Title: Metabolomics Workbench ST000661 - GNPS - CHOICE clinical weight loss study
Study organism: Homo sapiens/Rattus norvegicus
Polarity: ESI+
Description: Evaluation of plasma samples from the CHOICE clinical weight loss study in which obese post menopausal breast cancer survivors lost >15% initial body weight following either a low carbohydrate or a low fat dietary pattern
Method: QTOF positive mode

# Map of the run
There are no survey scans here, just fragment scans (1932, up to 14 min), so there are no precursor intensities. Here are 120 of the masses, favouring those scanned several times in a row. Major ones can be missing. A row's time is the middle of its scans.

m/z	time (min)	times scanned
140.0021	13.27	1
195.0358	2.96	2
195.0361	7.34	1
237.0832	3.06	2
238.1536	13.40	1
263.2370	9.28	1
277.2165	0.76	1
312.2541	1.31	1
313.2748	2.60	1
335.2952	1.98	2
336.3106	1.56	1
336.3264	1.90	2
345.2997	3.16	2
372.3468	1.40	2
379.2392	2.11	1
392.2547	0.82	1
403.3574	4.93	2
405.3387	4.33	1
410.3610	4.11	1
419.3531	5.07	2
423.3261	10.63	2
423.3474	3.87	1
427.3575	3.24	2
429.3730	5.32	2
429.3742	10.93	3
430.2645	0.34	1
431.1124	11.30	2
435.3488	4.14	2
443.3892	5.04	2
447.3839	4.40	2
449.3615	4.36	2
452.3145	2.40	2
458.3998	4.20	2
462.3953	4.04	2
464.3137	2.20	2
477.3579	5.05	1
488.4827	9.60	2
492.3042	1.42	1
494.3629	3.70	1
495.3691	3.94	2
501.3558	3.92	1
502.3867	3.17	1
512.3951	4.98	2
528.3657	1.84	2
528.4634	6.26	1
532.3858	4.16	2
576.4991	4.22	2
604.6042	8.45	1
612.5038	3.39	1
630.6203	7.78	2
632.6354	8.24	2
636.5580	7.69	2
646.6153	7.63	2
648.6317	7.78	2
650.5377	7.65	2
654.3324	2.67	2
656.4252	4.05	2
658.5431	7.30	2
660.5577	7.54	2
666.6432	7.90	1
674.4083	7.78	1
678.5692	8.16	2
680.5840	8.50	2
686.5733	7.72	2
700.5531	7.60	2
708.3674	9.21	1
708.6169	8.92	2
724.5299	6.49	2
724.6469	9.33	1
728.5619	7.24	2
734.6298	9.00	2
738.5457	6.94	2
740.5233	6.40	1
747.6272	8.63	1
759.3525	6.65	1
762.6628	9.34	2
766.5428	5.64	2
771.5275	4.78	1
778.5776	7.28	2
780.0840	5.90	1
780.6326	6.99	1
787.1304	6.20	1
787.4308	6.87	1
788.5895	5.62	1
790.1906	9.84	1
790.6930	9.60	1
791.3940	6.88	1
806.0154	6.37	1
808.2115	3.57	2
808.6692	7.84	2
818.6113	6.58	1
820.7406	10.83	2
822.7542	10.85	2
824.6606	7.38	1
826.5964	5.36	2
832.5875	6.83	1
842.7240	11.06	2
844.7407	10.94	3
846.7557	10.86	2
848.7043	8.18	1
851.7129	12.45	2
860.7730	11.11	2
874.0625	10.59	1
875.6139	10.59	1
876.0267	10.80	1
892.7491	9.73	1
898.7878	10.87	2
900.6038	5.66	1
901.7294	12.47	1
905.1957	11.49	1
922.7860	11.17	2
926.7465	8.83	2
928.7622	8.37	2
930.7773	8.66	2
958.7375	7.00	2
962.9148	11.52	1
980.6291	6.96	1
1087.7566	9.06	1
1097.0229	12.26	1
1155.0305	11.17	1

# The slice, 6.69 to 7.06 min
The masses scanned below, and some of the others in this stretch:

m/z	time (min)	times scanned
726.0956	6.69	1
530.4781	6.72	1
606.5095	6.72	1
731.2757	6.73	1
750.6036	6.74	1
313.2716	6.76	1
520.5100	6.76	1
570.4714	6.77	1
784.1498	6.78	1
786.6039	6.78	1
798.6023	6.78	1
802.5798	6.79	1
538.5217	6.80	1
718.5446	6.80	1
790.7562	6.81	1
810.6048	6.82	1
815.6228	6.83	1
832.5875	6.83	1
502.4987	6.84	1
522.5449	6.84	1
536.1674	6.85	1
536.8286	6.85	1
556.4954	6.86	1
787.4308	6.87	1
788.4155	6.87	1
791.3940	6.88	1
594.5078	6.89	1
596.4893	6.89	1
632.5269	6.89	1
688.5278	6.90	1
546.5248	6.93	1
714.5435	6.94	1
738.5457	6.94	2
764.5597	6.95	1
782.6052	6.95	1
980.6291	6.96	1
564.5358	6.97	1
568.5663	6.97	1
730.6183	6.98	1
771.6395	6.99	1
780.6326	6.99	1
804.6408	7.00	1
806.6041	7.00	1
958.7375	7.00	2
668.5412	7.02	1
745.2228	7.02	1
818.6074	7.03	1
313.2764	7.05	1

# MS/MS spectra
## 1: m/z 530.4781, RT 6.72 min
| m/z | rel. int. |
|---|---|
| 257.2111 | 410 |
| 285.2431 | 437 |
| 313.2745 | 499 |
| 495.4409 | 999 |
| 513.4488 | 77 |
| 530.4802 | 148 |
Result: Fragments are those of a diacylglycerol. Mass fits DG 28:0, C31H60O5, as [M+NH4]+. Only the total of carbons and double bonds is known.
Annotated peaks:
530.4802 C31H64NO5+ precursor
495.4409 C31H59O4+ (H2O + NH3 lost)
313.2745 C19H37O3+
285.2431 C17H33O3+
257.2111 C15H29O3+

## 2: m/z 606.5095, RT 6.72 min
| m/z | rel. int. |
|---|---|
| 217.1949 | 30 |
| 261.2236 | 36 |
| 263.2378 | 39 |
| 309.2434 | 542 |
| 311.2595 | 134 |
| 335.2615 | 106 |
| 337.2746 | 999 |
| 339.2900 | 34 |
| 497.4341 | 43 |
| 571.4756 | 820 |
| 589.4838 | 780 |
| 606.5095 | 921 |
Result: The fragments point to diacylglycerol: DG 16:2_18:2, C37H64O5, [M+NH4]+.
Annotated peaks:
606.5095 C37H68NO5+ precursor
589.4838 C37H65O5+ (NH3 lost)
571.4756 C37H63O4+ (H2O + NH3 lost)
337.2746 C21H37O3+
311.2595 C19H35O3+
309.2434 C19H33O3+

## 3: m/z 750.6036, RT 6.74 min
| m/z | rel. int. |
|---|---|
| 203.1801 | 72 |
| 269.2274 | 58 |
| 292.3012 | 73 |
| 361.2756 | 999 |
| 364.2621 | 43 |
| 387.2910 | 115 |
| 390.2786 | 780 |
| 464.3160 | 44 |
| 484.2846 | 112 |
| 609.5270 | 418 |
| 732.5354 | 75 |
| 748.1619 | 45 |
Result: Tentatively the lipid PE O-36:0;O (C41H84NO8P, [M+H]+).
Annotated peaks:
464.3160 C23H47NO6P+
387.2910 C25H39O3+
364.2621 C18H39NO4P+
361.2756 C23H37O3+
292.3012 C20H38N+
269.2274 C20H29+
203.1801 C15H23+

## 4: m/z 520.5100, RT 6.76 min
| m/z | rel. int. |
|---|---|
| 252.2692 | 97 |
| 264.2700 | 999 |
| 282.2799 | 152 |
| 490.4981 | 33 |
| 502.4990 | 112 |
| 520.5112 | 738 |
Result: The ion is C34H66NO2+. Likely class: Sphingolipids.
Annotated peaks:
520.5112 C34H66NO2+ precursor
502.4990 C34H64NO+ (H2O lost)
282.2799 C18H36NO+
264.2700 C18H34N+
252.2692 C17H34N+

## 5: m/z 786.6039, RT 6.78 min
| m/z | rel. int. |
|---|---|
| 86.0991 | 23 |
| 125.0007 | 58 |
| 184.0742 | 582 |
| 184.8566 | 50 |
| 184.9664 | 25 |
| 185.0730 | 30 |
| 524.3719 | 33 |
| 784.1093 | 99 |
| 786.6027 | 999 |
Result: phosphatidylcholine; PC 36:2; C44H84NO8P; [M+H]+. Only the total of carbons and double bonds is known.
Annotated peaks:
786.6027 C44H85NO8P+ precursor
524.3719 C26H55NO7P+
184.0742 C5H15NO4P+
125.0007 C2H6O4P+

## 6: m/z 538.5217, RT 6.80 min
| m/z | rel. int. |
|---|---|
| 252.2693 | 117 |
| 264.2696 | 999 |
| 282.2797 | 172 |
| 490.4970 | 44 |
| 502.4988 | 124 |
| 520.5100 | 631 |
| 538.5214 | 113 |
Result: Cer 18:1;O2/16:0, C34H67NO3, [M+H]+; ceramide by its class-specific fragments. Double-bond positions are not determined.
Annotated peaks:
538.5214 C34H68NO3+ precursor
520.5100 C34H66NO2+ (H2O lost)
502.4988 C34H64NO+ (2 H2O lost)
282.2797 C18H36NO+
264.2696 C18H34N+
252.2693 C17H34N+

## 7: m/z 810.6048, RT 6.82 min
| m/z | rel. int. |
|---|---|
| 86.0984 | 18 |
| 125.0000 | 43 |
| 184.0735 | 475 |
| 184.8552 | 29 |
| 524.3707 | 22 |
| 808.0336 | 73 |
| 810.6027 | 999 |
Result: Level 3: PC 38:4 | C46H84NO8P | [M+H]+. Only the total of carbons and double bonds is known.
Annotated peaks:
810.6027 C46H85NO8P+ precursor
524.3707 C26H55NO7P+
184.0735 C5H15NO4P+
125.0000 C2H6O4P+

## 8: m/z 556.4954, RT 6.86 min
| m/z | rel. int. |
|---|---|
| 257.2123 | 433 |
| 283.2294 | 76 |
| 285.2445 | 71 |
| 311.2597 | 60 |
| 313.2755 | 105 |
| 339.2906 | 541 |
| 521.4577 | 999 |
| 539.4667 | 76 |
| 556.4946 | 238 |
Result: Level 3: DG 12:0_18:1 | C33H62O5 | [M+NH4]+. Double-bond positions are not determined.
Annotated peaks:
556.4946 C33H66NO5+ precursor
539.4667 C33H63O5+ (NH3 lost)
521.4577 C33H61O4+ (H2O + NH3 lost)
339.2906 C21H39O3+
313.2755 C19H37O3+
311.2597 C19H35O3+
285.2445 C17H33O3+
257.2123 C15H29O3+

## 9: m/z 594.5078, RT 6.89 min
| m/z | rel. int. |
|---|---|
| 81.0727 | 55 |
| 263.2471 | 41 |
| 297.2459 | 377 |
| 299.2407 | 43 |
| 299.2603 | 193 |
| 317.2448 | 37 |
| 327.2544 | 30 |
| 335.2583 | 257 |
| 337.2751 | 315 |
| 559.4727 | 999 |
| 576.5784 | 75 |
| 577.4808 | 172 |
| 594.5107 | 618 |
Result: The ion is C36H68NO5+. Likely class: Glycerolipids.
Annotated peaks:
594.5107 C36H68NO5+ precursor
559.4727 C36H63O4+ (H2O + NH3 lost)
337.2751 C21H37O3+
335.2583 C21H35O3+
299.2603 C18H35O3+
297.2459 C21H31N+•

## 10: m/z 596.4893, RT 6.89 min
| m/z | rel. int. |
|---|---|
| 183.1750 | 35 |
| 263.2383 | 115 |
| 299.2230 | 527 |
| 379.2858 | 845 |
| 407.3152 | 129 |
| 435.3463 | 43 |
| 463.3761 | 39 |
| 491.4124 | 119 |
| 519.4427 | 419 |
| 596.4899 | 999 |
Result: Level 3: TG 32:2 | C35H62O6 | [M+NH4]+.
Annotated peaks:
596.4899 C35H66NO6+ precursor
519.4427 C33H59O4+ (C2H7NO2 lost)
491.4124 C31H55O4+
435.3463 C27H47O4+
407.3152 C25H43O4+
379.2858 C23H39O4+
299.2230 C17H31O4+
263.2383 C18H31O+
183.1750 C12H23O+

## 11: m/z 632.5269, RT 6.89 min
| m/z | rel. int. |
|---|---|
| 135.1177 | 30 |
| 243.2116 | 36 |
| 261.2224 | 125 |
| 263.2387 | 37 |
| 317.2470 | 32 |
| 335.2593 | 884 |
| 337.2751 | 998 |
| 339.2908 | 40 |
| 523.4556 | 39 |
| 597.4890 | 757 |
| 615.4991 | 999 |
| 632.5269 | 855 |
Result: [M+NH4]+ of DG 18:2_18:3, C39H66O5 (rule-based lipid annotation).
Annotated peaks:
615.4991 C39H67O5+ (NH3 lost)
597.4890 C39H65O4+ (H2O + NH3 lost)
337.2751 C21H37O3+
335.2593 C21H35O3+
261.2224 C18H29O+

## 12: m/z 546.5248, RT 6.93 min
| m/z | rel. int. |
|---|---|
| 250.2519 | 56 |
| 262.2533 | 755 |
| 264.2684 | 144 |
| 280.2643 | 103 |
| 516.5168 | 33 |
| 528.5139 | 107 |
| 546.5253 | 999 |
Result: The ion is C36H68NO2+. Likely class: Fatty Acyls.
Annotated peaks:
546.5253 C36H68NO2+ precursor
528.5139 C36H66NO+ (H2O lost)
516.5168 C35H66NO+ (CH2O lost)
280.2643 C18H34NO+
264.2684 C18H34N+
262.2533 C18H32N+

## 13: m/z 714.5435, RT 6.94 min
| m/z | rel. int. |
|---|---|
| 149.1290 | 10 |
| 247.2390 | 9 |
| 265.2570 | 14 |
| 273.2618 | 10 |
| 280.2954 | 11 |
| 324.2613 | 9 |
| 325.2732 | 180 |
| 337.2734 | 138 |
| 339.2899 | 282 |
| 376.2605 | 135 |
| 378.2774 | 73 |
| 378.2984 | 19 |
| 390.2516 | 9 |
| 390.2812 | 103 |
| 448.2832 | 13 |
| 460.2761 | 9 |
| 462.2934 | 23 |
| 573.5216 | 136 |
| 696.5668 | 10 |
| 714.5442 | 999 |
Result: Likely formula C40H76NO7P ([M+H]+, ion C40H77NO7P+). Likely class: Glycerophospholipids.
Annotated peaks:
714.5442 C40H77NO7P+ precursor
448.2832 C22H43NO6P+
390.2812 C27H36NO+
378.2774 C19H41NO4P+
376.2605 C19H39NO4P+
339.2899 C21H39O3+
337.2734 C21H37O3+
325.2732 C20H37O3+

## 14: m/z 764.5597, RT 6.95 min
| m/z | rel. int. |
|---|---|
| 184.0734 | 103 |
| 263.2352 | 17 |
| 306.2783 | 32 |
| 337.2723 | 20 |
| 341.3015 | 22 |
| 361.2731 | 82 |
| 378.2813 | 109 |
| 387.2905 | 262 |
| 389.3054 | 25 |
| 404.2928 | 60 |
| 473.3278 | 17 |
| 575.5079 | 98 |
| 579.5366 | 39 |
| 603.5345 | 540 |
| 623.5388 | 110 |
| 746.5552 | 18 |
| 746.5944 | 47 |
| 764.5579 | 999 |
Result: The ion is C44H79NO7P+. Likely class: Glycerophospholipids.
Annotated peaks:
764.5579 C44H79NO7P+ precursor
603.5345 C39H71O4+
579.5366 C37H71O4+
404.2928 C21H43NO4P+
389.3054 C25H41O3+
387.2905 C25H39O3+
378.2813 C26H36NO+
361.2731 C23H37O3+
184.0734 C5H15NO4P+

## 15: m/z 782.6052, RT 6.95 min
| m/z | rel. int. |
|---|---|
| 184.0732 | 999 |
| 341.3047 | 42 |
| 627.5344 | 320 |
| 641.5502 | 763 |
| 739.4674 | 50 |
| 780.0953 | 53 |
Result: Precursor ion composition C45H85NO7P+; no structure assigned.
Annotated peaks:
641.5502 C42H73O4+
627.5344 C41H71O4+
341.3047 C21H41O3+
184.0732 C5H15NO4P+

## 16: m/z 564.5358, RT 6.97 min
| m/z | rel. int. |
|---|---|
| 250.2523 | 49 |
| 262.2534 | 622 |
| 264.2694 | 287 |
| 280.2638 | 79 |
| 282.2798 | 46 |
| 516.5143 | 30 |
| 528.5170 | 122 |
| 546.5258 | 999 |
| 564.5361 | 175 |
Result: Tentatively the lipid Cer 36:2;O2 (C36H69NO3, [M+H]+).
Annotated peaks:
564.5361 C36H70NO3+ precursor
546.5258 C36H68NO2+ (H2O lost)
528.5170 C36H66NO+ (2 H2O lost)
282.2798 C18H36NO+
280.2638 C18H34NO+
264.2694 C18H34N+
262.2534 C18H32N+

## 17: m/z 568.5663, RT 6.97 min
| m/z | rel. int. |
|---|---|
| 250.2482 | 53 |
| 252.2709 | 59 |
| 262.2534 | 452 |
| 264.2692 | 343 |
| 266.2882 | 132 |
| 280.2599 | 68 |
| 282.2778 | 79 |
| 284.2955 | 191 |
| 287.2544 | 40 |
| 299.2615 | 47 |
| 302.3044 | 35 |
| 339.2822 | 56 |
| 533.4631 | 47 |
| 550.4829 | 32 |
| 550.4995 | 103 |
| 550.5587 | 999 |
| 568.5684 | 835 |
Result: Likely formula C36H73NO3 ([M+H]+, ion C36H74NO3+). Likely class: Sphingolipids.
Annotated peaks:
568.5684 C36H74NO3+ precursor
550.5587 C36H72NO2+ (H2O lost)
284.2955 C18H38NO+
264.2692 C18H34N+
262.2534 C18H32N+

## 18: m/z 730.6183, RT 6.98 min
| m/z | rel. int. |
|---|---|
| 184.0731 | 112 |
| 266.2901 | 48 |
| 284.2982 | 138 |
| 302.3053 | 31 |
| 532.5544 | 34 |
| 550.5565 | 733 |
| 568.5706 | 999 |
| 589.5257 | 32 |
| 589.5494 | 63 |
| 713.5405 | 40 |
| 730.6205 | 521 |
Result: Probably HexCer 36:0;O2, C42H83NO8, as [M+H]+.
Annotated peaks:
730.6205 C42H84NO8+ precursor
568.5706 C36H74NO3+
550.5565 C36H72NO2+

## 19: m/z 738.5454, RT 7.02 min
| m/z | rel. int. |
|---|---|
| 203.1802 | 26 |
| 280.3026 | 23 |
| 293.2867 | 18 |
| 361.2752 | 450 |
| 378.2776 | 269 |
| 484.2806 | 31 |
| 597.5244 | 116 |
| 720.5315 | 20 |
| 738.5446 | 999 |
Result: Likely formula C42H76NO7P ([M+H]+, ion C42H77NO7P+). Likely class: Glycerophospholipids.
Annotated peaks:
738.5446 C42H77NO7P+ precursor
720.5315 C42H75NO6P+ (H2O lost)
597.5244 C40H69O3+
378.2776 C19H41NO4P+
361.2752 C23H37O3+
203.1802 C15H23+

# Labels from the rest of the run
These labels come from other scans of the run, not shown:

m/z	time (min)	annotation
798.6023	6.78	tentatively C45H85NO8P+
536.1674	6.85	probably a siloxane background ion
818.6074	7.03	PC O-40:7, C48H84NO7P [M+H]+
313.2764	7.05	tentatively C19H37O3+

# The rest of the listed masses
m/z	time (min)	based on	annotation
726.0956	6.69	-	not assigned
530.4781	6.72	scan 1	DG 28:0, C31H60O5 [M+NH4]+
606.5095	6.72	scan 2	DG 16:2_18:2, C37H64O5 [M+NH4]+
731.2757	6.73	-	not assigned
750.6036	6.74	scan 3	tentatively PE O-36:0;O, C41H84NO8P [M+H]+
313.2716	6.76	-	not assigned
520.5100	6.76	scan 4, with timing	probably [M+H-H2O]+ of the molecule that gives 538.5217 (Cer 18:1;O2/16:0)
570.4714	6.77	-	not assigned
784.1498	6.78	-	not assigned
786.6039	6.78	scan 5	PC 36:2, C44H84NO8P [M+H]+
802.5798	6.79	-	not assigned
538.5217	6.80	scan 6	Cer 18:1;O2/16:0, C34H67NO3 [M+H]+
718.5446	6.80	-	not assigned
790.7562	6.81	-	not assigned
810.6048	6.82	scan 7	PC 38:4, C46H84NO8P [M+H]+
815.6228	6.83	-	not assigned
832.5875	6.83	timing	probably [M+Na]+ of the molecule that gives 810.6048 (PC 38:4)
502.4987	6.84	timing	probably [M+H-2H2O]+ of the molecule that gives 538.5217 (Cer 18:1;O2/16:0)
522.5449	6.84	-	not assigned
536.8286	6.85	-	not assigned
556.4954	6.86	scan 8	DG 12:0_18:1, C33H62O5 [M+NH4]+
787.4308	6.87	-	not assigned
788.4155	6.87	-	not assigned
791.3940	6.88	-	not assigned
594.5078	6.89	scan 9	C36H68NO5+
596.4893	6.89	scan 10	TG 32:2, C35H62O6 [M+NH4]+
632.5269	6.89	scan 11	DG 18:2_18:3, C39H66O5 [M+NH4]+
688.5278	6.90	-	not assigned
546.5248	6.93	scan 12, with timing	probably [M+H-H2O]+ of the molecule that gives 564.5358 (tentatively Cer 36:2;O2)
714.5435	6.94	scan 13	probably C40H76NO7P [M+H]+
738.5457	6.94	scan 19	probably C42H76NO7P [M+H]+
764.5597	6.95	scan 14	C44H79NO7P+
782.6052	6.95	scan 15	C45H85NO7P+
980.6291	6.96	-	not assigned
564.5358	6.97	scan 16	tentatively Cer 36:2;O2, C36H69NO3 [M+H]+
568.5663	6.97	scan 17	probably C36H73NO3 [M+H]+
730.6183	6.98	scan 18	likely HexCer 36:0;O2, C42H83NO8 [M+H]+
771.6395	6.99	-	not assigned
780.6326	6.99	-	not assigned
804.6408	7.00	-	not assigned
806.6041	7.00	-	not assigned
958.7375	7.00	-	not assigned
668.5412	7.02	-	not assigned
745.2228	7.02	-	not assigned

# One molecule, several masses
- At 6.80 min, 3 masses probably come from one molecule, Cer 18:1;O2/16:0 (C34H67NO3): 538.5217 [M+H]+, 520.5100 [M+H-H2O]+ and 502.4987 [M+H-2H2O]+.
- At 6.82 min, 2 masses probably come from one molecule, PC 38:4 (C46H84NO8P): 810.6048 [M+H]+ and 832.5875 [M+Na]+.
- At 6.97 min, 2 masses probably come from one molecule, tentatively Cer 36:2;O2 (C36H69NO3): 564.5358 [M+H]+ and 546.5248 [M+H-H2O]+.